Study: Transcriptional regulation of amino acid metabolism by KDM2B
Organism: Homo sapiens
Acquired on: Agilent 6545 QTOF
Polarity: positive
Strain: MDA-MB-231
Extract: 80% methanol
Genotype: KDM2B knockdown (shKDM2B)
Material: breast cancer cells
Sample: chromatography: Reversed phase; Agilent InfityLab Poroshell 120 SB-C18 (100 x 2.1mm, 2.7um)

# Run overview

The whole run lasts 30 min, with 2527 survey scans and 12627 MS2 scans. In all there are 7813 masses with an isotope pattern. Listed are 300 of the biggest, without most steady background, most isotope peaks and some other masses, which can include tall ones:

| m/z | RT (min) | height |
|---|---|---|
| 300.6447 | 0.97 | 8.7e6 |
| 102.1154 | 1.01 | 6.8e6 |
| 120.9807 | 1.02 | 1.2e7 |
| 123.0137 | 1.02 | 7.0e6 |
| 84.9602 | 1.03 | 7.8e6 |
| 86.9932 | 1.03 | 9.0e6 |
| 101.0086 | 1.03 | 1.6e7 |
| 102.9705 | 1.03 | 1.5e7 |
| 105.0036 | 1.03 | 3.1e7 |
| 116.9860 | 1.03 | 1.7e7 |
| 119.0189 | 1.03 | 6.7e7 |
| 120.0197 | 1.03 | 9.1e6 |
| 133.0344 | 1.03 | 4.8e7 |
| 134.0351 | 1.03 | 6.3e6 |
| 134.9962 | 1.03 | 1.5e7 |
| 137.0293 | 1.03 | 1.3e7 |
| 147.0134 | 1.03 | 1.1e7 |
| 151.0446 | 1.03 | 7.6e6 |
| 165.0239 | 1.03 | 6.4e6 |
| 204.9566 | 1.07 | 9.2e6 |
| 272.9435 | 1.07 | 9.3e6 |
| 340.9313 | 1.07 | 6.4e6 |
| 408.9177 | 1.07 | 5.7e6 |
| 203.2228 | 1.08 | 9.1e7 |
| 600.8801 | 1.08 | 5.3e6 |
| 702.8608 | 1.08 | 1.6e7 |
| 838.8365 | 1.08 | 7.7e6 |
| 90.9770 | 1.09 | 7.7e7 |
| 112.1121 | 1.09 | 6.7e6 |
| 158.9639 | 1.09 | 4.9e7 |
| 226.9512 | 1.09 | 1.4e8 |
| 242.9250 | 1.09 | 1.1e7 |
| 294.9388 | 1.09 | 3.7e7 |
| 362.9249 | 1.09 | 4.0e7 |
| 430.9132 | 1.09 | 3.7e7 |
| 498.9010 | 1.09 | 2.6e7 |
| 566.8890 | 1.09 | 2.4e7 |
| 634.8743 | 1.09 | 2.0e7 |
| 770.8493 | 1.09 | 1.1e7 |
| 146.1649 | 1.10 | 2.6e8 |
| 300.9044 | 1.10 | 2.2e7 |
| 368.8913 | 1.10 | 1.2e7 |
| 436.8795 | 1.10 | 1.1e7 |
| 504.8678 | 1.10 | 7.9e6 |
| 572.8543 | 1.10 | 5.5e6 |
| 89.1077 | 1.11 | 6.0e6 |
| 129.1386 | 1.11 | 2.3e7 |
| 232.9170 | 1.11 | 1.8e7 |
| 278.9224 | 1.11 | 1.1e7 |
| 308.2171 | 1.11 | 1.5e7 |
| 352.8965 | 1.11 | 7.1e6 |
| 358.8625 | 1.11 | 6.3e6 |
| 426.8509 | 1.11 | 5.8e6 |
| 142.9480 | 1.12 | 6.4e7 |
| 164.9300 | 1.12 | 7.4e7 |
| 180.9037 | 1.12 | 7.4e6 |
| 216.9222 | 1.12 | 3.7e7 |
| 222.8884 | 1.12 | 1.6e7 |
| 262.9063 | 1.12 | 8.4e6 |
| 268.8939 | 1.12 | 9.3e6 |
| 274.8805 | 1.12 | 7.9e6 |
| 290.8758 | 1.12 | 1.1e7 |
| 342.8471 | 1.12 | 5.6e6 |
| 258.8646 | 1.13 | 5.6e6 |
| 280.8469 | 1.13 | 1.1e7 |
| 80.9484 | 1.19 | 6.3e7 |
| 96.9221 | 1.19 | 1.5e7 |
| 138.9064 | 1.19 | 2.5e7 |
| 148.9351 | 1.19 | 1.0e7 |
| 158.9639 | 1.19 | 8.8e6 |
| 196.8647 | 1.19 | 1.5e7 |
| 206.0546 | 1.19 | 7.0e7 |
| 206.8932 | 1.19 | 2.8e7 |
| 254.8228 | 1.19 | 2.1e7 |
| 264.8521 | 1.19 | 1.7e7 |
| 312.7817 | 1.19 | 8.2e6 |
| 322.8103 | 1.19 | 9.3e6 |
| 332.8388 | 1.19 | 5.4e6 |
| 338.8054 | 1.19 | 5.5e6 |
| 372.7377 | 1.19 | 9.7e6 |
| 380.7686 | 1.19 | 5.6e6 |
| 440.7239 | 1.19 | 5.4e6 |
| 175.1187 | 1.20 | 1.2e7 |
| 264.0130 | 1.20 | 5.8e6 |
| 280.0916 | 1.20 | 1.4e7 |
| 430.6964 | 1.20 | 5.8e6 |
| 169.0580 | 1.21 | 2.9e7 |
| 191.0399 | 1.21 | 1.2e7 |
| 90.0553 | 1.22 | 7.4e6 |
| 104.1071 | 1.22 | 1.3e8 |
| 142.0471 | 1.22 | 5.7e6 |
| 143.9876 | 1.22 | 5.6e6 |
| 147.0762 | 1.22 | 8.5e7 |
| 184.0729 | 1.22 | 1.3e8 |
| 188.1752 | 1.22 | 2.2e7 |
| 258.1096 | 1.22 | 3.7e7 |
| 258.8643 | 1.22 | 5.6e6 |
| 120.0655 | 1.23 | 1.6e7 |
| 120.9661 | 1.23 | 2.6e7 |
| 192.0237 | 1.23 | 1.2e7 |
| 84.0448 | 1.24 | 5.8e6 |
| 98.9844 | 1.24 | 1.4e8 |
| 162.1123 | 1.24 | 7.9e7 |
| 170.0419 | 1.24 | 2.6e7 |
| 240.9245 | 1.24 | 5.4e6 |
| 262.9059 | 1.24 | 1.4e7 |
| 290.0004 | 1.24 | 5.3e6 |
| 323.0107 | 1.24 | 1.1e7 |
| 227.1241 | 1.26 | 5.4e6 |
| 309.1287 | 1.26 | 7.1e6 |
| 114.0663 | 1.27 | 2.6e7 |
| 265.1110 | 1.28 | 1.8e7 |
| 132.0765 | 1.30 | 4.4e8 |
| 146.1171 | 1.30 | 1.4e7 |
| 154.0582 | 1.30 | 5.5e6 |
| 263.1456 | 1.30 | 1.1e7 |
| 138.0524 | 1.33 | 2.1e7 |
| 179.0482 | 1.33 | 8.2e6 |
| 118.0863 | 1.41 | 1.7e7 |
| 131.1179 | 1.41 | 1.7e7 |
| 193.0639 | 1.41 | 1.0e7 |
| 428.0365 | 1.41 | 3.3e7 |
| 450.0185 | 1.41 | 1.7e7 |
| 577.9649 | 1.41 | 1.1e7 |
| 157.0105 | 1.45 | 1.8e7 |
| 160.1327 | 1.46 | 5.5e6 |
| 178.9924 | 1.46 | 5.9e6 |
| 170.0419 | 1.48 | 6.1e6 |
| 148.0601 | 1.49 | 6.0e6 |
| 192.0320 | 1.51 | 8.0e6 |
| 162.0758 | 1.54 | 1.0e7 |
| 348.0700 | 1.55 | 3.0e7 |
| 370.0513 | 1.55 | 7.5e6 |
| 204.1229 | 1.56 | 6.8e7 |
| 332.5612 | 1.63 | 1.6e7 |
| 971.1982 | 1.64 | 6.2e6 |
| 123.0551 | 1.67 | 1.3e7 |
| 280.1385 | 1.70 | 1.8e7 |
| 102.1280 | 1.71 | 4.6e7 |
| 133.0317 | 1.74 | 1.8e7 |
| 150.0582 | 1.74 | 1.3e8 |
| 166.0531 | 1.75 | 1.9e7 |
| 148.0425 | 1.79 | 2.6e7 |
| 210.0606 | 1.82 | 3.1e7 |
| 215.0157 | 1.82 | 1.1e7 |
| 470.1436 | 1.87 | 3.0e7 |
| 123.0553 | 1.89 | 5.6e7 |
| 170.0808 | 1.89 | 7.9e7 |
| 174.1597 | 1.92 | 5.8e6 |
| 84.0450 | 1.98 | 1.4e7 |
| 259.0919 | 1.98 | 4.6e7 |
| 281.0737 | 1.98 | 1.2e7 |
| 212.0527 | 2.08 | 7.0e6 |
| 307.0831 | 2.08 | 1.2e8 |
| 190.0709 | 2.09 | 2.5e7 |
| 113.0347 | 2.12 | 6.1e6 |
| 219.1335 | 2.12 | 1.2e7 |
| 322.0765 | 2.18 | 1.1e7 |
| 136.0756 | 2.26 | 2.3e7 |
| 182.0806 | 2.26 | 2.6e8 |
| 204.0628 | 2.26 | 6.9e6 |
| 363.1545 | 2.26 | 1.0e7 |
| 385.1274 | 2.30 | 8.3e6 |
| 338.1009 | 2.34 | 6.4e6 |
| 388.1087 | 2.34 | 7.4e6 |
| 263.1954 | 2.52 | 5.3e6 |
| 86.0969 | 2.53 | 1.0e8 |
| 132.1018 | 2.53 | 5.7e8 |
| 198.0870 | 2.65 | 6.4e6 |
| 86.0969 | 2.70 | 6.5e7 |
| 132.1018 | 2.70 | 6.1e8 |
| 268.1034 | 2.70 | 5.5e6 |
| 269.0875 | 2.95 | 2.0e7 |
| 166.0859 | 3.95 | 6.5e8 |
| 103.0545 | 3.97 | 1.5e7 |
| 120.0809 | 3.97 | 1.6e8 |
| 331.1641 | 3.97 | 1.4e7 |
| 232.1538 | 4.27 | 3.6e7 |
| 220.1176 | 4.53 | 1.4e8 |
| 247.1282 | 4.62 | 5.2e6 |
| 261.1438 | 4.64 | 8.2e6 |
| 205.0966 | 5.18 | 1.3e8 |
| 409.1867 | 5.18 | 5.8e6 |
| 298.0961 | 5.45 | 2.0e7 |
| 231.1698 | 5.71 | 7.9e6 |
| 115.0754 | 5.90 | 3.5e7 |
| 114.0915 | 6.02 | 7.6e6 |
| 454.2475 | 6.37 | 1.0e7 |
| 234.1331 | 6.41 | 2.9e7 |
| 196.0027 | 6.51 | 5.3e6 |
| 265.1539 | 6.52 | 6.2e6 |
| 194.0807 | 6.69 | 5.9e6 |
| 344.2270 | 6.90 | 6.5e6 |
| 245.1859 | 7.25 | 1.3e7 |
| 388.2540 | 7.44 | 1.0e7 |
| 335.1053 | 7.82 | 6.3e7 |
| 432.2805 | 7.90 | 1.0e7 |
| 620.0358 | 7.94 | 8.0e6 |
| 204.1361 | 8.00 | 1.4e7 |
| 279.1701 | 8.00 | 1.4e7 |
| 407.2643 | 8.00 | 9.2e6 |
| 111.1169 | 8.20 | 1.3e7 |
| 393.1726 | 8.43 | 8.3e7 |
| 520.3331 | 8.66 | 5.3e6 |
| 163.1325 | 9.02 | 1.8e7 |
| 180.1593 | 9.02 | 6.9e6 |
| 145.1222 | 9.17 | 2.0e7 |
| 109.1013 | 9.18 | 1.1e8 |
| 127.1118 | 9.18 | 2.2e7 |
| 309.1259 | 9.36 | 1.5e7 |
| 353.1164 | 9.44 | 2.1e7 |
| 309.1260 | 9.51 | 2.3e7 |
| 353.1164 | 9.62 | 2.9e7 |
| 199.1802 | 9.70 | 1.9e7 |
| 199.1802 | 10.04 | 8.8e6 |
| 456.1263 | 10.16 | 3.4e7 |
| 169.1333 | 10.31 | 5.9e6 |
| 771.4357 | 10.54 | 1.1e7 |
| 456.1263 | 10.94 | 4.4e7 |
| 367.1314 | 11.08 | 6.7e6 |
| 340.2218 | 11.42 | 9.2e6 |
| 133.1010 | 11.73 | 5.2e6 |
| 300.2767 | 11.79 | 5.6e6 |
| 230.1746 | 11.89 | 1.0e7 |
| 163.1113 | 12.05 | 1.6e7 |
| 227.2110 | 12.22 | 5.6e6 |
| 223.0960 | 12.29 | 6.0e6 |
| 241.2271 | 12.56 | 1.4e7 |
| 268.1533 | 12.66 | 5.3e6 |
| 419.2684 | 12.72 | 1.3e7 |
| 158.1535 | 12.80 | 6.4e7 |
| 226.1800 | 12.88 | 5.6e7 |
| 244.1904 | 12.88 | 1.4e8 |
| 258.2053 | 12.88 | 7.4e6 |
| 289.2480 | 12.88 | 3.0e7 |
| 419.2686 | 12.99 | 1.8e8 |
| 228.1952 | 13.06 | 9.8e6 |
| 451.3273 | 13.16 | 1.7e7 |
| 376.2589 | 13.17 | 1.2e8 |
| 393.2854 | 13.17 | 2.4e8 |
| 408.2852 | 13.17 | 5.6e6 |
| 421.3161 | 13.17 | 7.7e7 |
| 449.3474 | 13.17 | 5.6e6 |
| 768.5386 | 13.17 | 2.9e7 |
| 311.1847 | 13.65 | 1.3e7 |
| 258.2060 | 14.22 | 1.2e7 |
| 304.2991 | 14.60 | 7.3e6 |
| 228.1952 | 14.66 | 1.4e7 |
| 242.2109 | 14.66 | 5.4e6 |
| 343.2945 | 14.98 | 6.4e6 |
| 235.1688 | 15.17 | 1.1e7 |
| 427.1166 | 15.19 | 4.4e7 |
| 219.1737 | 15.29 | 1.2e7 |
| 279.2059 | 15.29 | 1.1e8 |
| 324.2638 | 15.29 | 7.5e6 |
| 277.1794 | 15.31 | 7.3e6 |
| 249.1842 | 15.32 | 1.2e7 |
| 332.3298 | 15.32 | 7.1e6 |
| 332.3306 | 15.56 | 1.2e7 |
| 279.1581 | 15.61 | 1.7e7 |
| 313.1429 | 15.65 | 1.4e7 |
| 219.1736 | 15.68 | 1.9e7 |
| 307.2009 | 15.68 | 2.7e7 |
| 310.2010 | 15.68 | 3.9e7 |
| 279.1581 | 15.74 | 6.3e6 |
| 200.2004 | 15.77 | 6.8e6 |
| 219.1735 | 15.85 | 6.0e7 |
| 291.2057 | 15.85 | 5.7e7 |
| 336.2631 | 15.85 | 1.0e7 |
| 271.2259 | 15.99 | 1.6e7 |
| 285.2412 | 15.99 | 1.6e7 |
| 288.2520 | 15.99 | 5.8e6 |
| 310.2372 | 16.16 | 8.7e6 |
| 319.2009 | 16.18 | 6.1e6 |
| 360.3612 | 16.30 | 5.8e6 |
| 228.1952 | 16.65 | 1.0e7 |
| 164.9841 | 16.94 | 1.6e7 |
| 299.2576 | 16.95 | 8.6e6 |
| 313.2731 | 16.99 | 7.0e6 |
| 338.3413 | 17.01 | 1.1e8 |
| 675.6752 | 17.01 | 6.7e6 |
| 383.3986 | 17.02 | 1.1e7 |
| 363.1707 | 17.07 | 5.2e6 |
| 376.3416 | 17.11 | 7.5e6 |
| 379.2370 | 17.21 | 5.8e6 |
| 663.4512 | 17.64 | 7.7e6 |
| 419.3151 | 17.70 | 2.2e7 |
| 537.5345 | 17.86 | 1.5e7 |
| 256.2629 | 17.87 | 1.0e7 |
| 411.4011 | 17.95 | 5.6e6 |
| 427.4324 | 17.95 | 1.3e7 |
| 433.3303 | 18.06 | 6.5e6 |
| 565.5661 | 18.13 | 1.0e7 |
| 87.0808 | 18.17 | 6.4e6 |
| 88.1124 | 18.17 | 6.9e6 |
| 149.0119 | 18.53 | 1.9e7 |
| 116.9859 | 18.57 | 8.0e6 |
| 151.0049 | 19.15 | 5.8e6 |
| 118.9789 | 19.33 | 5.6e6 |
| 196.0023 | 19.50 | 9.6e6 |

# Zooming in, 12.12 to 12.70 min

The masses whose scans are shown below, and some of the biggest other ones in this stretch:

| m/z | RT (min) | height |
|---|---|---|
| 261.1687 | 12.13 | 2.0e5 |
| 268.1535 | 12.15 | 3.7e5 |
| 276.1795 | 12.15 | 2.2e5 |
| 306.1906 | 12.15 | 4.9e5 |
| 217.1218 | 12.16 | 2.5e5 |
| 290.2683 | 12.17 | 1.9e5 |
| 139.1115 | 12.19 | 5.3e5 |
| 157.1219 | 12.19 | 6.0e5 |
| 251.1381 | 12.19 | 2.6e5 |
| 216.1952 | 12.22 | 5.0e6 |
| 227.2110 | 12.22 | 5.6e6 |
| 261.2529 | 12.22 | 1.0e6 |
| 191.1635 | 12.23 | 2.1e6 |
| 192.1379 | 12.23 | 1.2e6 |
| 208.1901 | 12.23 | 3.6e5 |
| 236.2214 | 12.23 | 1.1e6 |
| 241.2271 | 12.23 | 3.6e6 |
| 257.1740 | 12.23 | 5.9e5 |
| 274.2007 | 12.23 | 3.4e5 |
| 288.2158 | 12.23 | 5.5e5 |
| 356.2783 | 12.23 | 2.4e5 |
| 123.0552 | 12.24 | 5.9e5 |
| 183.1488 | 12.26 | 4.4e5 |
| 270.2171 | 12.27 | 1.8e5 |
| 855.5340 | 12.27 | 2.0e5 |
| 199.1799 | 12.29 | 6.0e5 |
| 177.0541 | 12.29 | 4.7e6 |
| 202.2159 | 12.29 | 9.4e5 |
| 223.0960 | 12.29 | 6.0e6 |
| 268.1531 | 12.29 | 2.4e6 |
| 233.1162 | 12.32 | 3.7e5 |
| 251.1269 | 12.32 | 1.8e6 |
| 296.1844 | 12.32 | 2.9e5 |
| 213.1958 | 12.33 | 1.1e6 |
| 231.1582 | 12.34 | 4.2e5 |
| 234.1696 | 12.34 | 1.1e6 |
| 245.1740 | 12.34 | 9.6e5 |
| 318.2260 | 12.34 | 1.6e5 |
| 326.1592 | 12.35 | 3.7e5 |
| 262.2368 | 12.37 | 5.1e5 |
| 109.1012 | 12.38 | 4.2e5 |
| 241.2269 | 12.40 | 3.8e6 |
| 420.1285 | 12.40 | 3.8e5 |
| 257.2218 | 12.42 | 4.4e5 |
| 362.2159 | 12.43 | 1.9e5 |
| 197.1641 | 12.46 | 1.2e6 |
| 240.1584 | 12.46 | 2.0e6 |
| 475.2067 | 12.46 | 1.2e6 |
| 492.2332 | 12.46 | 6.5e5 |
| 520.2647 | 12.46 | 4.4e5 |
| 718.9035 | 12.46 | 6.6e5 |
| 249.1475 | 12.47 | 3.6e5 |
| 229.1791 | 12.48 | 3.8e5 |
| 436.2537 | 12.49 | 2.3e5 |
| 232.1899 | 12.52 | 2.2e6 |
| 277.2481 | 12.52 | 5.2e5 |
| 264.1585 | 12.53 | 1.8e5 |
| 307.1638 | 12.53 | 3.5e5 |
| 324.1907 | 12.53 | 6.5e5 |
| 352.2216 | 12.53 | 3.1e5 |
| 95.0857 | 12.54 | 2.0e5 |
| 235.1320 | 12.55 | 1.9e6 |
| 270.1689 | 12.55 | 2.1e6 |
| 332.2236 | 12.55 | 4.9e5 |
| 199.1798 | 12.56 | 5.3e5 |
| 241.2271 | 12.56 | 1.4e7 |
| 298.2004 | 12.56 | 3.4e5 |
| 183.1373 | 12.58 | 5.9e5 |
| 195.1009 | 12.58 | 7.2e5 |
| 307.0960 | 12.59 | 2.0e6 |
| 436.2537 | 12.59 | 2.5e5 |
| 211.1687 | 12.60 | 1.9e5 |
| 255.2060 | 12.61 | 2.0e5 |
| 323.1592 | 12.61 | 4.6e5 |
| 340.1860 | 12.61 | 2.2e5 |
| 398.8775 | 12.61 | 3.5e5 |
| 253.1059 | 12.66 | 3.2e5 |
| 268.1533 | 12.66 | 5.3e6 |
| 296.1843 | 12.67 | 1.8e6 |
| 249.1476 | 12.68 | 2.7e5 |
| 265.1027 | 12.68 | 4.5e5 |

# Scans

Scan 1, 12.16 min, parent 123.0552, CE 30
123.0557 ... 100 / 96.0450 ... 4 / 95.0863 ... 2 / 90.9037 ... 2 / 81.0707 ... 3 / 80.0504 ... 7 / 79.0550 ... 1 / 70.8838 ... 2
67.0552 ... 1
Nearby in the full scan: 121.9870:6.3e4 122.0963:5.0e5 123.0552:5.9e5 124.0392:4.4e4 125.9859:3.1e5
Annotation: Likely Nicotinamide, NC(=O)c1cccnc1 (C6H6N2O, [M+H]+). Estimated probability 0.88. Likely class: Pyridines and derivatives.
Annotated peaks:
123.0557 precursor
96.0450 C5H6NO+ (loss of HCN)
80.0504 C5H6N+ (loss of HNCO)
67.0552 C5H7+ (loss of CN2O)
Ranked candidates for C6H6N2O [M+H]+:
Nicotinamide, NC(=O)c1cccnc1 88%
Isonicotinamide, NC(=O)c1ccncc1 6%
other 6%

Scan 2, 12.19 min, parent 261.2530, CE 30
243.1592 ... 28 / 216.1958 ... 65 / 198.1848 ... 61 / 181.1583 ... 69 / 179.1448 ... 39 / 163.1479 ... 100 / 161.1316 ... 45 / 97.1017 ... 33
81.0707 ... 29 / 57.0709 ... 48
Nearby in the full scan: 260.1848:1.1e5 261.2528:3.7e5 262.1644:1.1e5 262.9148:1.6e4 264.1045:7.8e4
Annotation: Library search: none. No confident formula. Losses from the precursor: C2H7N to 216.1958.

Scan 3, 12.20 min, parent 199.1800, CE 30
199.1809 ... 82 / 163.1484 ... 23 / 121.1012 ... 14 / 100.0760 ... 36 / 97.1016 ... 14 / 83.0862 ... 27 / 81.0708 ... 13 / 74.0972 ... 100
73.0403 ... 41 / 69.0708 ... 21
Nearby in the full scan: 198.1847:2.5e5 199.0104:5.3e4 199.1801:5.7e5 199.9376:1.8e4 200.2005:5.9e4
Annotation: C11H23N2O+; most likely C11H22N2O as [M+H]+. No structure assigned. Estimated probability 0.90.
Annotated peaks:
199.1809 precursor
121.1012 C9H13+
100.0760 C5H10NO+ (loss of C6H13N)
97.1016 C7H13+
83.0862 C6H11+
81.0708 C6H9+
74.0972 C4H12N+
73.0403 C2H5N2O+
69.0708 C5H9+
Ranked candidates for C11H22N2O [M+H]+:
3-cyclohexyl-1,1-diethylurea, CCN(CC)C(=O)NC1CCCCC1 10%
other 90%

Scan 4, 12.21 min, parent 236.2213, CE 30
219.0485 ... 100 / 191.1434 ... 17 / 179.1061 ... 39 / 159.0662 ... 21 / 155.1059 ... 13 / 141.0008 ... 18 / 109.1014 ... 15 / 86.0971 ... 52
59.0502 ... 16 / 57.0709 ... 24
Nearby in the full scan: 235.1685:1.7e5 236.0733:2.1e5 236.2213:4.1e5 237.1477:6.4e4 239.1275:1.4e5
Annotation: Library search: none. No confident formula.

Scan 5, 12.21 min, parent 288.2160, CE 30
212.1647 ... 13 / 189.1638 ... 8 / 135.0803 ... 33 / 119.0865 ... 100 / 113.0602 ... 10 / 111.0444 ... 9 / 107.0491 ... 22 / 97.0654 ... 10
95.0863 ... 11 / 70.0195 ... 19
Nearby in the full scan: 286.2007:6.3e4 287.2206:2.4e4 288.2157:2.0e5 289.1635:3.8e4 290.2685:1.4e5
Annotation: Ion formula probably C15H30NO4+. Estimated probability 0.65.
Annotated peaks:
212.1647 C12H22NO2+ (loss of C3H8O2)
189.1638 C14H21+
135.0803 C9H11O+
119.0865 C9H11+
113.0602 C6H9O2+
111.0444 C6H7O2+
107.0491 C7H7O+
97.0654 C6H9O+
95.0863 C7H11+

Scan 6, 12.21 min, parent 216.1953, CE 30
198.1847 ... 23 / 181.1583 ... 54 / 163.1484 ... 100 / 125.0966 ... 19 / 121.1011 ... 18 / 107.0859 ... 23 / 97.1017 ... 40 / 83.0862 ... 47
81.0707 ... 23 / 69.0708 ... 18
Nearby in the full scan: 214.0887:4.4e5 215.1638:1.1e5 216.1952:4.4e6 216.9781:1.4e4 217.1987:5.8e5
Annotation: Ion formula C12H26NO2+; adduct and structure open. Estimated probability 1.00.
Annotated peaks:
163.1484 C12H19+ (loss of 2 H2O + NH3)
121.1011 C9H13+
107.0859 C8H11+
97.1017 C7H13+
83.0862 C6H11+
81.0707 C6H9+
69.0708 C5H9+

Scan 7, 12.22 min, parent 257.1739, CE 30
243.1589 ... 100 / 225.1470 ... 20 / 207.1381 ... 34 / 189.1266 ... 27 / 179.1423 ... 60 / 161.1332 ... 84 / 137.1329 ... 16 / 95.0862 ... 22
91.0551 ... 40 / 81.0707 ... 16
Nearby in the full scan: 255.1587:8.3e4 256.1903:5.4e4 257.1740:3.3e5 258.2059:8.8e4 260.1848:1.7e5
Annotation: Ion formula C14H25O4+; adduct and structure open. Estimated probability 1.00.
Annotated peaks:
207.1381 C13H19O2+
161.1332 C12H17+
137.1329 C10H17+
95.0862 C7H11+
91.0551 C7H7+
81.0707 C6H9+

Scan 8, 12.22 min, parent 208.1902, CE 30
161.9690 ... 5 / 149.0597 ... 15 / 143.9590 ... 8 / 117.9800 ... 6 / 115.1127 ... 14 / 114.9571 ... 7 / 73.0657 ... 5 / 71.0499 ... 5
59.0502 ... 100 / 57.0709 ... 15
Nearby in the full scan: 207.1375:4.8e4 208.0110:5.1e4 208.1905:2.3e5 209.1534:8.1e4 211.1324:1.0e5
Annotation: C10H26NO3+; most likely C10H22O3 as [M+NH4]+. No structure assigned. Estimated probability 0.93.
Annotated peaks:
115.1127 C7H15O+
73.0657 C4H9O+
71.0499 C4H7O+
59.0502 C3H7O+
57.0709 C4H9+
Ranked candidates for C10H22O3 [M+NH4]+:
1-(1-butoxypropan-2-yloxy)propan-2-ol, CCCCOCC(C)OCC(C)O 16%
other 84%

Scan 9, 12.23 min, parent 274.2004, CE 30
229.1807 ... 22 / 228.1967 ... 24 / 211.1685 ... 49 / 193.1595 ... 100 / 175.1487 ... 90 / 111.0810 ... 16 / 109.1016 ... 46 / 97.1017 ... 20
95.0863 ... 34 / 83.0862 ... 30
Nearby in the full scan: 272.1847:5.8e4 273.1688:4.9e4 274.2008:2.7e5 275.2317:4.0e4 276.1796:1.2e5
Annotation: Ion formula C14H28NO4+; adduct and structure open. Estimated probability 1.00.
Annotated peaks:
229.1807 C13H25O3+ (loss of CH3NO)
228.1967 C13H26NO2+ (loss of CH2O2)
193.1595 C13H21O+
175.1487 C13H19+
111.0810 C7H11O+
109.1016 C8H13+
97.1017 C7H13+
95.0863 C7H11+
83.0862 C6H11+

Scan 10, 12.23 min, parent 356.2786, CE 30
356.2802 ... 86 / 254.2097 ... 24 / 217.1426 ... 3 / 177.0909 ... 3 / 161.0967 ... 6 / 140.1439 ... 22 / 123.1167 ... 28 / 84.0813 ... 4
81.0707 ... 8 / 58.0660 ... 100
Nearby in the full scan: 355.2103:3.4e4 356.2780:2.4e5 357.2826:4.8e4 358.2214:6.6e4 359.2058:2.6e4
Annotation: Ion formula C20H38NO4+; adduct and structure open. Estimated probability 1.00. Likely class: Fatty Acyls.
Annotated peaks:
356.2802 precursor
161.0967 C11H13O+
140.1439 C9H18N+
123.1167 C9H15+
81.0707 C6H9+
58.0660 C3H8N+

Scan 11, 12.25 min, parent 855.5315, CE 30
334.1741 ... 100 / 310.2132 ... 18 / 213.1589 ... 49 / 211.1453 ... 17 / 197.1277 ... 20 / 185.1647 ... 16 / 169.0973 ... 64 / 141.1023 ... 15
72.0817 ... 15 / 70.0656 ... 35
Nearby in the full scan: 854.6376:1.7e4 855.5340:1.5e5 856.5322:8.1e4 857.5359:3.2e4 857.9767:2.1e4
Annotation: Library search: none. No confident formula. Small ions: 72.0817 C4H10N+, 70.0656 C4H8N+. Possible markers: 70.0656 (proline immonium).

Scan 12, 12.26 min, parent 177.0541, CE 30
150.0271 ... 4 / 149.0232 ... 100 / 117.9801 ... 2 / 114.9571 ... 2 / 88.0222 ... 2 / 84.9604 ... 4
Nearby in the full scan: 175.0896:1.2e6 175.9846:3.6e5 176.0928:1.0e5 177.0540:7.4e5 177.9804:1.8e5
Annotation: Ion formula C10H9O3+; adduct and structure open. May be an in-source fragment. Estimated probability 0.96.
Annotated peaks:
149.0232 C8H5O3+ (loss of C2H4)

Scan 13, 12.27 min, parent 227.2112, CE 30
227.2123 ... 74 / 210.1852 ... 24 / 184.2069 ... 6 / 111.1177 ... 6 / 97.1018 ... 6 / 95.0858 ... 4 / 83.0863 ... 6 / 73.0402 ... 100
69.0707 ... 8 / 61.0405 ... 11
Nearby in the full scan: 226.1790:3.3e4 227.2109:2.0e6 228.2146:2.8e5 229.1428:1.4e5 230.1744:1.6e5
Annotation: Ion formula C13H27N2O+; adduct and structure open. Estimated probability 0.99.
Annotated peaks:
227.2123 precursor
210.1852 C13H24NO+ (loss of NH3)
184.2069 C12H26N+ (loss of HNCO)
111.1177 C8H15+
97.1018 C7H13+
83.0863 C6H11+
73.0402 C2H5N2O+
69.0707 C5H9+

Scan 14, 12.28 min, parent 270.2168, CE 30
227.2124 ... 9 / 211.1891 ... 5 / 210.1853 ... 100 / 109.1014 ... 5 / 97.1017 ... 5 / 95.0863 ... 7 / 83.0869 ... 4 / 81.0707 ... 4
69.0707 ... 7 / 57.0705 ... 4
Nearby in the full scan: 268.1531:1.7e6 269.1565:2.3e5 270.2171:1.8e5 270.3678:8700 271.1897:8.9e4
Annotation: C14H28N3O2+; most likely C14H27N3O2 as [M+H]+. No structure assigned. Estimated probability 0.86.
Annotated peaks:
227.2124 C13H27N2O+ (loss of HNCO)
210.1853 C13H24NO+ (loss of CH4N2O)
109.1014 C8H13+
97.1017 C7H13+
95.0863 C7H11+
81.0707 C6H9+
69.0707 C5H9+

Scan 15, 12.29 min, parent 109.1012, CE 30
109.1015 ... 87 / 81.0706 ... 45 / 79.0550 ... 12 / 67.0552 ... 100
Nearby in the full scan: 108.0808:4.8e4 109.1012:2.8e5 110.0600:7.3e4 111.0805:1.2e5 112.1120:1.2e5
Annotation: Ion formula C8H13+; adduct and structure open. Estimated probability 1.00.
Annotated peaks:
109.1015 precursor
81.0706 C6H9+ (loss of C2H4)
79.0550 C6H7+ (loss of C2H6)
67.0552 C5H7+ (loss of C3H6)

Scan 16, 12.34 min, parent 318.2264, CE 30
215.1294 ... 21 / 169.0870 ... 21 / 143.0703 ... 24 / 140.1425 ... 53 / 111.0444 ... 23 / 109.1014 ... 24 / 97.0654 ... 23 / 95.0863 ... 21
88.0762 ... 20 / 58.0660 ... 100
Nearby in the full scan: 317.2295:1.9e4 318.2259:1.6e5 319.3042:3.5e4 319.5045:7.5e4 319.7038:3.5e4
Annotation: Ion formula probably C16H32NO5+. This scan alone may not settle the call. Estimated probability 0.77.
Annotated peaks:
215.1294 C11H19O4+
169.0870 C9H13O3+
143.0703 C7H11O3+
111.0444 C6H7O2+
109.1014 C8H13+
97.0654 C6H9O+
95.0863 C7H11+
88.0762 C4H10NO+
58.0660 C3H8N+

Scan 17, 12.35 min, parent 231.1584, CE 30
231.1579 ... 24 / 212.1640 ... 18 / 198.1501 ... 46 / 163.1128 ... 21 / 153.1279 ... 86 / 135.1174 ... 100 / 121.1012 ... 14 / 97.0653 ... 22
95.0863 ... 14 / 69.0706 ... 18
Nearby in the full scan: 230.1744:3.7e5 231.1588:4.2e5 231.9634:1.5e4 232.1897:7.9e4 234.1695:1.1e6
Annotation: Ion formula C12H23O4+; adduct and structure open. Estimated probability 1.00.
Annotated peaks:
231.1579 precursor
163.1128 C11H15O+
153.1279 C10H17O+ (loss of C2H6O3)
135.1174 C10H15+
121.1012 C9H13+
97.0653 C6H9O+
95.0863 C7H11+
69.0706 C5H9+

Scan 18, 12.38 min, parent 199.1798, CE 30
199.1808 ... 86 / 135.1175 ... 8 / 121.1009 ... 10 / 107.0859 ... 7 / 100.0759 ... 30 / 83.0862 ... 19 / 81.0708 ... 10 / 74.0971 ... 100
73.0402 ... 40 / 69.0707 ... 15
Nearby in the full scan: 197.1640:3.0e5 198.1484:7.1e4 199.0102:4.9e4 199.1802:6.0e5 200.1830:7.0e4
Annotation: C11H23N2O+; most likely C11H22N2O as [M+H]+. No structure assigned. Estimated probability 0.91.
Annotated peaks:
199.1808 precursor
135.1175 C10H15+
121.1009 C9H13+
107.0859 C8H11+
100.0759 C5H10NO+ (loss of C6H13N)
83.0862 C6H11+
81.0708 C6H9+
74.0971 C4H12N+
73.0402 C2H5N2O+
69.0707 C5H9+
Ranked candidates for C11H22N2O [M+H]+:
3-cyclohexyl-1,1-diethylurea, CCN(CC)C(=O)NC1CCCCC1 10%
other 90%

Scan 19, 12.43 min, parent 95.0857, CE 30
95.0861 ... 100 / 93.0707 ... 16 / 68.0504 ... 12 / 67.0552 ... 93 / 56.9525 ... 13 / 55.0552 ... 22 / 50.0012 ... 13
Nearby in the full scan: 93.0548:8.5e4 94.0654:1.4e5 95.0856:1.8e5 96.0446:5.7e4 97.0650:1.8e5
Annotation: Ion formula C7H11+; adduct and structure open. Estimated probability 1.00.
Annotated peaks:
95.0861 precursor
67.0552 C5H7+ (loss of C2H4)
55.0552 C4H7+ (loss of C3H4)

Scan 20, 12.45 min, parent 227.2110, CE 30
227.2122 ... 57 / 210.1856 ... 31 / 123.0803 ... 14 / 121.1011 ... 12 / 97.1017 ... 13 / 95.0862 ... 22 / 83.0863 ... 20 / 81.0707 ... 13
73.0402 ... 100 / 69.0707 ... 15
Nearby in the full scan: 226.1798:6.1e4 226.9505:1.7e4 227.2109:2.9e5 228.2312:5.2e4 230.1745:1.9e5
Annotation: C13H27N2O+; most likely C13H26N2O as [M+H]+. No structure assigned. Estimated probability 0.87.
Annotated peaks:
227.2122 precursor
210.1856 C13H24NO+ (loss of NH3)
123.0803 C8H11O+
121.1011 C9H13+
97.1017 C7H13+
95.0862 C7H11+
83.0863 C6H11+
81.0707 C6H9+
73.0402 C2H5N2O+
69.0707 C5H9+

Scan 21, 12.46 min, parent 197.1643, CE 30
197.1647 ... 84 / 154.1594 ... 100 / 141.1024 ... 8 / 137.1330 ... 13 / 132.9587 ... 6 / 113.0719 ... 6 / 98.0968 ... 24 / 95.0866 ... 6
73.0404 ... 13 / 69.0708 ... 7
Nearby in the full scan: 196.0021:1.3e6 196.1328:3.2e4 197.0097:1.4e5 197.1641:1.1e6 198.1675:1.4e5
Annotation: C11H21N2O+; most likely C11H20N2O as [M+H]+. No structure assigned. Estimated probability 0.92.
Annotated peaks:
197.1647 precursor
154.1594 C10H20N+ (loss of HNCO)
141.1024 C7H13N2O+ (loss of C4H8)
137.1330 C10H17+ (loss of CH4N2O)
113.0719 C5H9N2O+ (loss of C6H12)
98.0968 C6H12N+ (loss of C5H9NO)
95.0866 C7H11+
73.0404 C2H5N2O+
69.0708 C5H9+

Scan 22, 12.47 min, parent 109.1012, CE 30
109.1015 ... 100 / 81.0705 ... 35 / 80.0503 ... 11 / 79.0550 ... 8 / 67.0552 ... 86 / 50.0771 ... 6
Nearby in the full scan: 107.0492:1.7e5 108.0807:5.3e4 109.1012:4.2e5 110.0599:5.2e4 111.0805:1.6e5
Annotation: Ion formula C8H13+; adduct and structure open. Estimated probability 1.00.
Annotated peaks:
109.1015 precursor
81.0705 C6H9+ (loss of C2H4)
79.0550 C6H7+ (loss of C2H6)
67.0552 C5H7+ (loss of C3H6)

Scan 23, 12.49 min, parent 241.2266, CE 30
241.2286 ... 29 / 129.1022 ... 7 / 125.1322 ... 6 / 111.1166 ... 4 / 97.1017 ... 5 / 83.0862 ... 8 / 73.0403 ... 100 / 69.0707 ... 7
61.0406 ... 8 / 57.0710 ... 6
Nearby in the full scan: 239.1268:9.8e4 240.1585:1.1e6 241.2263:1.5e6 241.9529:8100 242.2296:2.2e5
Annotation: C14H29N2O+; most likely C14H28N2O as [M+H]+. No structure assigned. Estimated probability 0.88.
Annotated peaks:
241.2286 precursor
129.1022 C6H13N2O+
125.1322 C9H17+
111.1166 C8H15+
97.1017 C7H13+
83.0862 C6H11+
73.0403 C2H5N2O+
69.0707 C5H9+
57.0710 C4H9+
Ranked candidates for C14H28N2O [M+H]+:
4-undecylimidazolidin-2-one, CCCCCCCCCCCC1CNC(=O)N1 8%
5,5-dipentyl-1,3-diazinan-2-one, CCCCCC1(CCCCC)CNC(=O)NC1 7%
4,5,6-tri(propan-2-yl)-1,3-diazepan-2-one, CC(C)C1CNC(=O)NC(C(C)C)C1C(C)C 4%
CCCCCC1(CCCCC)CCNC(=O)N1 (in silico) 3%
other 78%

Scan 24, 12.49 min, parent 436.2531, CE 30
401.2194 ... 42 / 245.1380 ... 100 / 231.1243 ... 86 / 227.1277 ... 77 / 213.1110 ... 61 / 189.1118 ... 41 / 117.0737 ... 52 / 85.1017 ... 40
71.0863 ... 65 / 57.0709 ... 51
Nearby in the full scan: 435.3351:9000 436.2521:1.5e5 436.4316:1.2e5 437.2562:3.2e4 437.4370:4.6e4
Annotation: Ion formula C20H38NO9+; adduct and structure open. Estimated probability 0.98.
Annotated peaks:
401.2194 C20H33O8+ (loss of H2O + NH3)
231.1243 C11H19O5+
227.1277 C12H19O4+
189.1118 C9H17O4+
85.1017 C6H13+
71.0863 C5H11+
57.0709 C4H9+

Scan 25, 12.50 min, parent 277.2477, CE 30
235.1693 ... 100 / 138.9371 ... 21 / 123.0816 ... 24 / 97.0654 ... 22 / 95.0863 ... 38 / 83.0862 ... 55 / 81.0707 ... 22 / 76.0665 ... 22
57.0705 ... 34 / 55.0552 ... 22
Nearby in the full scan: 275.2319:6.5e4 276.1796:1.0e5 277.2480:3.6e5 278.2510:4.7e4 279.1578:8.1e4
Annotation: Ion formula probably C14H33N2O3+. Another ion of the same compound would help confirm this. Estimated probability 0.84.
Annotated peaks:
123.0816 C8H11O+
97.0654 C6H9O+
95.0863 C7H11+
83.0862 C6H11+
81.0707 C6H9+
57.0705 C4H9+
55.0552 C4H7+

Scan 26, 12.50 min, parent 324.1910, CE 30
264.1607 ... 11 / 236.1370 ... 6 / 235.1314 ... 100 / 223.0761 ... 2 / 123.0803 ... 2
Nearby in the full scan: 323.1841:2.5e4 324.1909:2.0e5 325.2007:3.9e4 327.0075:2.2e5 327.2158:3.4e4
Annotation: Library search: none. Formula candidates: C16H26N3O4+ 0.68. The first would be C16H25N3O4 as [M+H]+.

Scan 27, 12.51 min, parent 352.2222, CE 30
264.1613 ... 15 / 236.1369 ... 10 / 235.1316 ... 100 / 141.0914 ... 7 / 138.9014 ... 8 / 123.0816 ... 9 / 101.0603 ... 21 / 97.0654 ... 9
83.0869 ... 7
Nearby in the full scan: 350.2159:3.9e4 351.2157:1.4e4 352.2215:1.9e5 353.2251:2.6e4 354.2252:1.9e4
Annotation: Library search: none. Formula candidates: C18H30N3O4+ 0.83. The first would be C18H29N3O4 as [M+H]+. If C18H30N3O4+: assigned product ions: 264.1613 C15H22NO3+, 141.0914 C8H13O2+, 123.0816 C8H11O+, 101.0603 C5H9O2+, 97.0654 C6H9O+.

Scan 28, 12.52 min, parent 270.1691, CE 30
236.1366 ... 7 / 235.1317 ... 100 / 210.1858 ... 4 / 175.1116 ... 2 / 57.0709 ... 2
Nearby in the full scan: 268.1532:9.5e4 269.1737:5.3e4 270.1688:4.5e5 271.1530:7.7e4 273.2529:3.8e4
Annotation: C14H24NO4+; most likely C14H20O4 as [M+NH4]+. No structure assigned.

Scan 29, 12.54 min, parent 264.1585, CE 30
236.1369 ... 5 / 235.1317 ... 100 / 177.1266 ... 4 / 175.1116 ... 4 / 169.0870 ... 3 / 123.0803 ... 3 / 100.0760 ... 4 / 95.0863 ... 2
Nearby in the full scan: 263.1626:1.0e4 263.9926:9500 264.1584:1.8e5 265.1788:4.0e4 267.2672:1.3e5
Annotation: Ion formula probably C15H22NO3+. This spectrum alone may not be enough to confirm it.

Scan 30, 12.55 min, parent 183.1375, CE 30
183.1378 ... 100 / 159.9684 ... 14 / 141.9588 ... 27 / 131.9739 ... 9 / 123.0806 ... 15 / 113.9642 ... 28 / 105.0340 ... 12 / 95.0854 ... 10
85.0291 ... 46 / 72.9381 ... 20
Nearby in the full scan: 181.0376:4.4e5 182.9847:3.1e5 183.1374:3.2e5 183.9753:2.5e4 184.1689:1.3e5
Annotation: C11H19O2+; most likely C11H18O2 as [M+H]+. No structure assigned.

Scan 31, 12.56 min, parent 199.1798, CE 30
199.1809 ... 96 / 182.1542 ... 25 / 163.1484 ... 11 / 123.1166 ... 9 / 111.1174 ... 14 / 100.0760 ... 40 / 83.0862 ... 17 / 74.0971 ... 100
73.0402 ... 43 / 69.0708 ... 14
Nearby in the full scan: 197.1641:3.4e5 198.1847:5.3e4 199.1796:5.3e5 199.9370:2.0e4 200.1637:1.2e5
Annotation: C11H23N2O+; most likely C11H22N2O as [M+H]+. No structure assigned. Estimated probability 0.90.
Annotated peaks:
199.1809 precursor
182.1542 C11H20NO+ (loss of NH3)
123.1166 C9H15+ (loss of C2H8N2O)
111.1174 C8H15+ (loss of C3H8N2O)
100.0760 C5H10NO+ (loss of C6H13N)
83.0862 C6H11+
74.0971 C4H12N+
73.0402 C2H5N2O+
69.0708 C5H9+
Ranked candidates for C11H22N2O [M+H]+:
3-cyclohexyl-1,1-diethylurea, CCN(CC)C(=O)NC1CCCCC1 10%
other 90%

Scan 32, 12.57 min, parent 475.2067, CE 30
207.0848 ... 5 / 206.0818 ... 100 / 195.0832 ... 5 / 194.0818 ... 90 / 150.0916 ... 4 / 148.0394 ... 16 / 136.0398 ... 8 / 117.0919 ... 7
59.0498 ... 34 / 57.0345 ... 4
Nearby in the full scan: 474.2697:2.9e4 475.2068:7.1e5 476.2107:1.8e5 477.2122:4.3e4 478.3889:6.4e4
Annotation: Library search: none. Formula candidates: C25H35N2O3S2+ 0.08. Small ions: 117.0919 C6H13O2+, 59.0498 C3H7O+.

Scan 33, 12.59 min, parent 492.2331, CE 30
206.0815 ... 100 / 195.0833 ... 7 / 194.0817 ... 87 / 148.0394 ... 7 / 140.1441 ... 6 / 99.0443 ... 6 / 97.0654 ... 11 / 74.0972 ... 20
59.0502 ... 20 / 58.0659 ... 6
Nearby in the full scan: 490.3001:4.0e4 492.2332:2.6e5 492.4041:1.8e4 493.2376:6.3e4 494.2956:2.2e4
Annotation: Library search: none. Formula candidates: C24H34N3O8+ 0.23; C25H38N3O3S2+ 0.12. Small ions: 140.1441 C9H18N+, 99.0443 C5H7O2+, 97.0654 C6H9O+, 74.0972 C4H12N+, 58.0659 C3H8N+.

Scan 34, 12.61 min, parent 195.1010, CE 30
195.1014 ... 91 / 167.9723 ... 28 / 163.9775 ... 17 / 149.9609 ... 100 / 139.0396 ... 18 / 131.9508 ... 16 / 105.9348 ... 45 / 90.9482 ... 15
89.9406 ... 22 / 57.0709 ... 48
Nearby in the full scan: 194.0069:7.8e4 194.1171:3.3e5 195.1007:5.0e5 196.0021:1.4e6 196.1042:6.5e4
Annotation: C11H15O3+; most likely C11H14O3 as [M+H]+. No structure assigned. Some main peaks are unassigned, so the spectrum may be mixed.

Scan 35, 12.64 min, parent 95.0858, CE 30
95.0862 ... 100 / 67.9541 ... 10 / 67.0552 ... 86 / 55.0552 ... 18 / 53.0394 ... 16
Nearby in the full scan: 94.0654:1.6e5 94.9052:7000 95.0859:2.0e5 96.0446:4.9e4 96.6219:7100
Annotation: Ion formula C7H11+; adduct and structure open. Estimated probability 1.00.
Annotated peaks:
95.0862 precursor
67.0552 C5H7+ (loss of C2H4)
55.0552 C4H7+ (loss of C3H4)
53.0394 C4H5+ (loss of C3H6)

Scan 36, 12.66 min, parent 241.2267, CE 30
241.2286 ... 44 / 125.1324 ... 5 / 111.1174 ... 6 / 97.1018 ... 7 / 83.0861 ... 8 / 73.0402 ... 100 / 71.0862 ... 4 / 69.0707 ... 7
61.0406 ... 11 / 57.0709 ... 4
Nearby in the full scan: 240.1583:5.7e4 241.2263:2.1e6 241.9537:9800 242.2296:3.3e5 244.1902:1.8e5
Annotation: C14H29N2O+; most likely C14H28N2O as [M+H]+. No structure assigned. Estimated probability 0.89.
Annotated peaks:
241.2286 precursor
125.1324 C9H17+
111.1174 C8H15+
97.1018 C7H13+
83.0861 C6H11+
73.0402 C2H5N2O+
71.0862 C5H11+
69.0707 C5H9+
57.0709 C4H9+
Ranked candidates for C14H28N2O [M+H]+:
4-undecylimidazolidin-2-one, CCCCCCCCCCCC1CNC(=O)N1 8%
5,5-dipentyl-1,3-diazinan-2-one, CCCCCC1(CCCCC)CNC(=O)NC1 7%
4,5,6-tri(propan-2-yl)-1,3-diazepan-2-one, CC(C)C1CNC(=O)NC(C(C)C)C1C(C)C 4%
CCCCCC1(CCCCC)CCNC(=O)N1 (in silico) 3%
other 78%

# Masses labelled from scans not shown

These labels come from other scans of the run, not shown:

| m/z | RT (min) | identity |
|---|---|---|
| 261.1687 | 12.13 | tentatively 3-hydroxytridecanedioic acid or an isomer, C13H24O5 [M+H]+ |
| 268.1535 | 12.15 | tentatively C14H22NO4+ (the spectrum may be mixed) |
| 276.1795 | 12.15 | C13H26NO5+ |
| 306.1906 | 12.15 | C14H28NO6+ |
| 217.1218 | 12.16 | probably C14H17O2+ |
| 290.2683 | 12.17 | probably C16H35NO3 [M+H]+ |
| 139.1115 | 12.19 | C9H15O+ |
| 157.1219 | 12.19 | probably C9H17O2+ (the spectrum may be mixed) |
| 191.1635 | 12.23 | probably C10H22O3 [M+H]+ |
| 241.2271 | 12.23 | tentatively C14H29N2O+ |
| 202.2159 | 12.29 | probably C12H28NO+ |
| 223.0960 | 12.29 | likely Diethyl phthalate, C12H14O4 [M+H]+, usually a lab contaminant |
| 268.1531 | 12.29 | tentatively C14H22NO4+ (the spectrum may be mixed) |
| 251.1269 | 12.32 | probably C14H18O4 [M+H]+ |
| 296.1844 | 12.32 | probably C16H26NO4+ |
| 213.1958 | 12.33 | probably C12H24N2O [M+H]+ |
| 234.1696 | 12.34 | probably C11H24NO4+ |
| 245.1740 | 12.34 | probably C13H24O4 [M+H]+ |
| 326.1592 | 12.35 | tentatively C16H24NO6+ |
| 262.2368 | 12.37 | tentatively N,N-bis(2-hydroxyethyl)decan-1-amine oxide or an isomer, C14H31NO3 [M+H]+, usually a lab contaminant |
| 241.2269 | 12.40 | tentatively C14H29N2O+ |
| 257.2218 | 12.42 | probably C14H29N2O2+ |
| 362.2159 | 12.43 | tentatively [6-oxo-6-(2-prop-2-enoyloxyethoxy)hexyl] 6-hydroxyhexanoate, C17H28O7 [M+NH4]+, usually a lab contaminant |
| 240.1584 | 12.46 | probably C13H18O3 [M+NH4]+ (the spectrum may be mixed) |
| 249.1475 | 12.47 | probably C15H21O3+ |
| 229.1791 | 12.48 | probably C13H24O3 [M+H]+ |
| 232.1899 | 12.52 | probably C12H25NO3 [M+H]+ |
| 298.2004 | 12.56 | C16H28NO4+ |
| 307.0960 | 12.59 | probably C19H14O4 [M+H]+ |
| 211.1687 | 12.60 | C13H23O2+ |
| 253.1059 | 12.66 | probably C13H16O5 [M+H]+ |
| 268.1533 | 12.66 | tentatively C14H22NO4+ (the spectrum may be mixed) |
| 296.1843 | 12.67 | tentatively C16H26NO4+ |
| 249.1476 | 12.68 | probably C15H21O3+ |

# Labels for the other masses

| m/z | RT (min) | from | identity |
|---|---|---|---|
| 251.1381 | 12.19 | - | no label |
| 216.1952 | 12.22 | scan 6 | C12H26NO2+ |
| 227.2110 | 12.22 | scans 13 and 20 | probably C13H26N2O [M+H]+ |
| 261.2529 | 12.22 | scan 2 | no label |
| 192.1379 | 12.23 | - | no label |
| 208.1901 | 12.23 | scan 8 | probably C10H22O3 [M+NH4]+ |
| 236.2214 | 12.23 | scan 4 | no label |
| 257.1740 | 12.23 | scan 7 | C14H25O4+ |
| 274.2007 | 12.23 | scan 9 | C14H28NO4+ |
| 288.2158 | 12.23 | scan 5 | tentatively C15H30NO4+ |
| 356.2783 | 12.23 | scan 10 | C20H38NO4+ |
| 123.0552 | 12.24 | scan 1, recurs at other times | likely Nicotinamide, C6H6N2O [M+H]+ (perhaps background, or a peak's tail) |
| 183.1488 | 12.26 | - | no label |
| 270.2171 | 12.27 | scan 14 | probably C14H27N3O2 [M+H]+ |
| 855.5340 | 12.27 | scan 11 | no label |
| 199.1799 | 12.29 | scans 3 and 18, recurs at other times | probably C11H22N2O [M+H]+ (perhaps background, or a peak's tail) |
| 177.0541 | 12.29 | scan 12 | probably C10H9O3+ |
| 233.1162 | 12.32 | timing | probably [M+H-H2O]+ of the molecule that gives 251.1269 (C14H18O4) |
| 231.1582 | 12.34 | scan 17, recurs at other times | C12H23O4+ (perhaps background, or a peak's tail) |
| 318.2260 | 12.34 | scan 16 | tentatively C16H32NO5+ |
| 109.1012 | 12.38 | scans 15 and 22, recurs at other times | C8H13+ (perhaps background, or a peak's tail) |
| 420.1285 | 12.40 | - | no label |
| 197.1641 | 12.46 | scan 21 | probably C11H20N2O [M+H]+ |
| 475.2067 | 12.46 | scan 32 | no label |
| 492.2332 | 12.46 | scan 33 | no label |
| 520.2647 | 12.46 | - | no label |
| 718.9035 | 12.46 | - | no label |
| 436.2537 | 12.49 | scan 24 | C20H38NO9+ |
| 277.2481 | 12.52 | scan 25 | tentatively C14H33N2O3+ |
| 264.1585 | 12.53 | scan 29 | tentatively C15H22NO3+ |
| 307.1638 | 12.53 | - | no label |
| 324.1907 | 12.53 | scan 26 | no label |
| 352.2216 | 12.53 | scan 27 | no label |
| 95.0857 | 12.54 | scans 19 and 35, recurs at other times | C7H11+ (perhaps background, or a peak's tail) |
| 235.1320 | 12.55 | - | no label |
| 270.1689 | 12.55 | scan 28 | probably C14H20O4 [M+NH4]+ |
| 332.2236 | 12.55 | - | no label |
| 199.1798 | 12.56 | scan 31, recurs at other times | probably C11H22N2O [M+H]+ (perhaps background, or a peak's tail) |
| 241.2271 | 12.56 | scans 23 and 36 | probably C14H28N2O [M+H]+ |
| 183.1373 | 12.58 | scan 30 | probably C11H18O2 [M+H]+ |
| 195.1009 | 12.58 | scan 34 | probably C11H14O3 [M+H]+ (the spectrum may be mixed) |
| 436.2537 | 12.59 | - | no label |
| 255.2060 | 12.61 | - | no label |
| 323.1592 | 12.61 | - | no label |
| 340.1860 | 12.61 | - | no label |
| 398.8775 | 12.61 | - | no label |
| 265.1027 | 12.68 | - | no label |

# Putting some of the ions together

- At 12.32 min, 2 masses probably come from one molecule, C14H18O4: 251.1269 [M+H]+ and 233.1162 [M+H-H2O]+.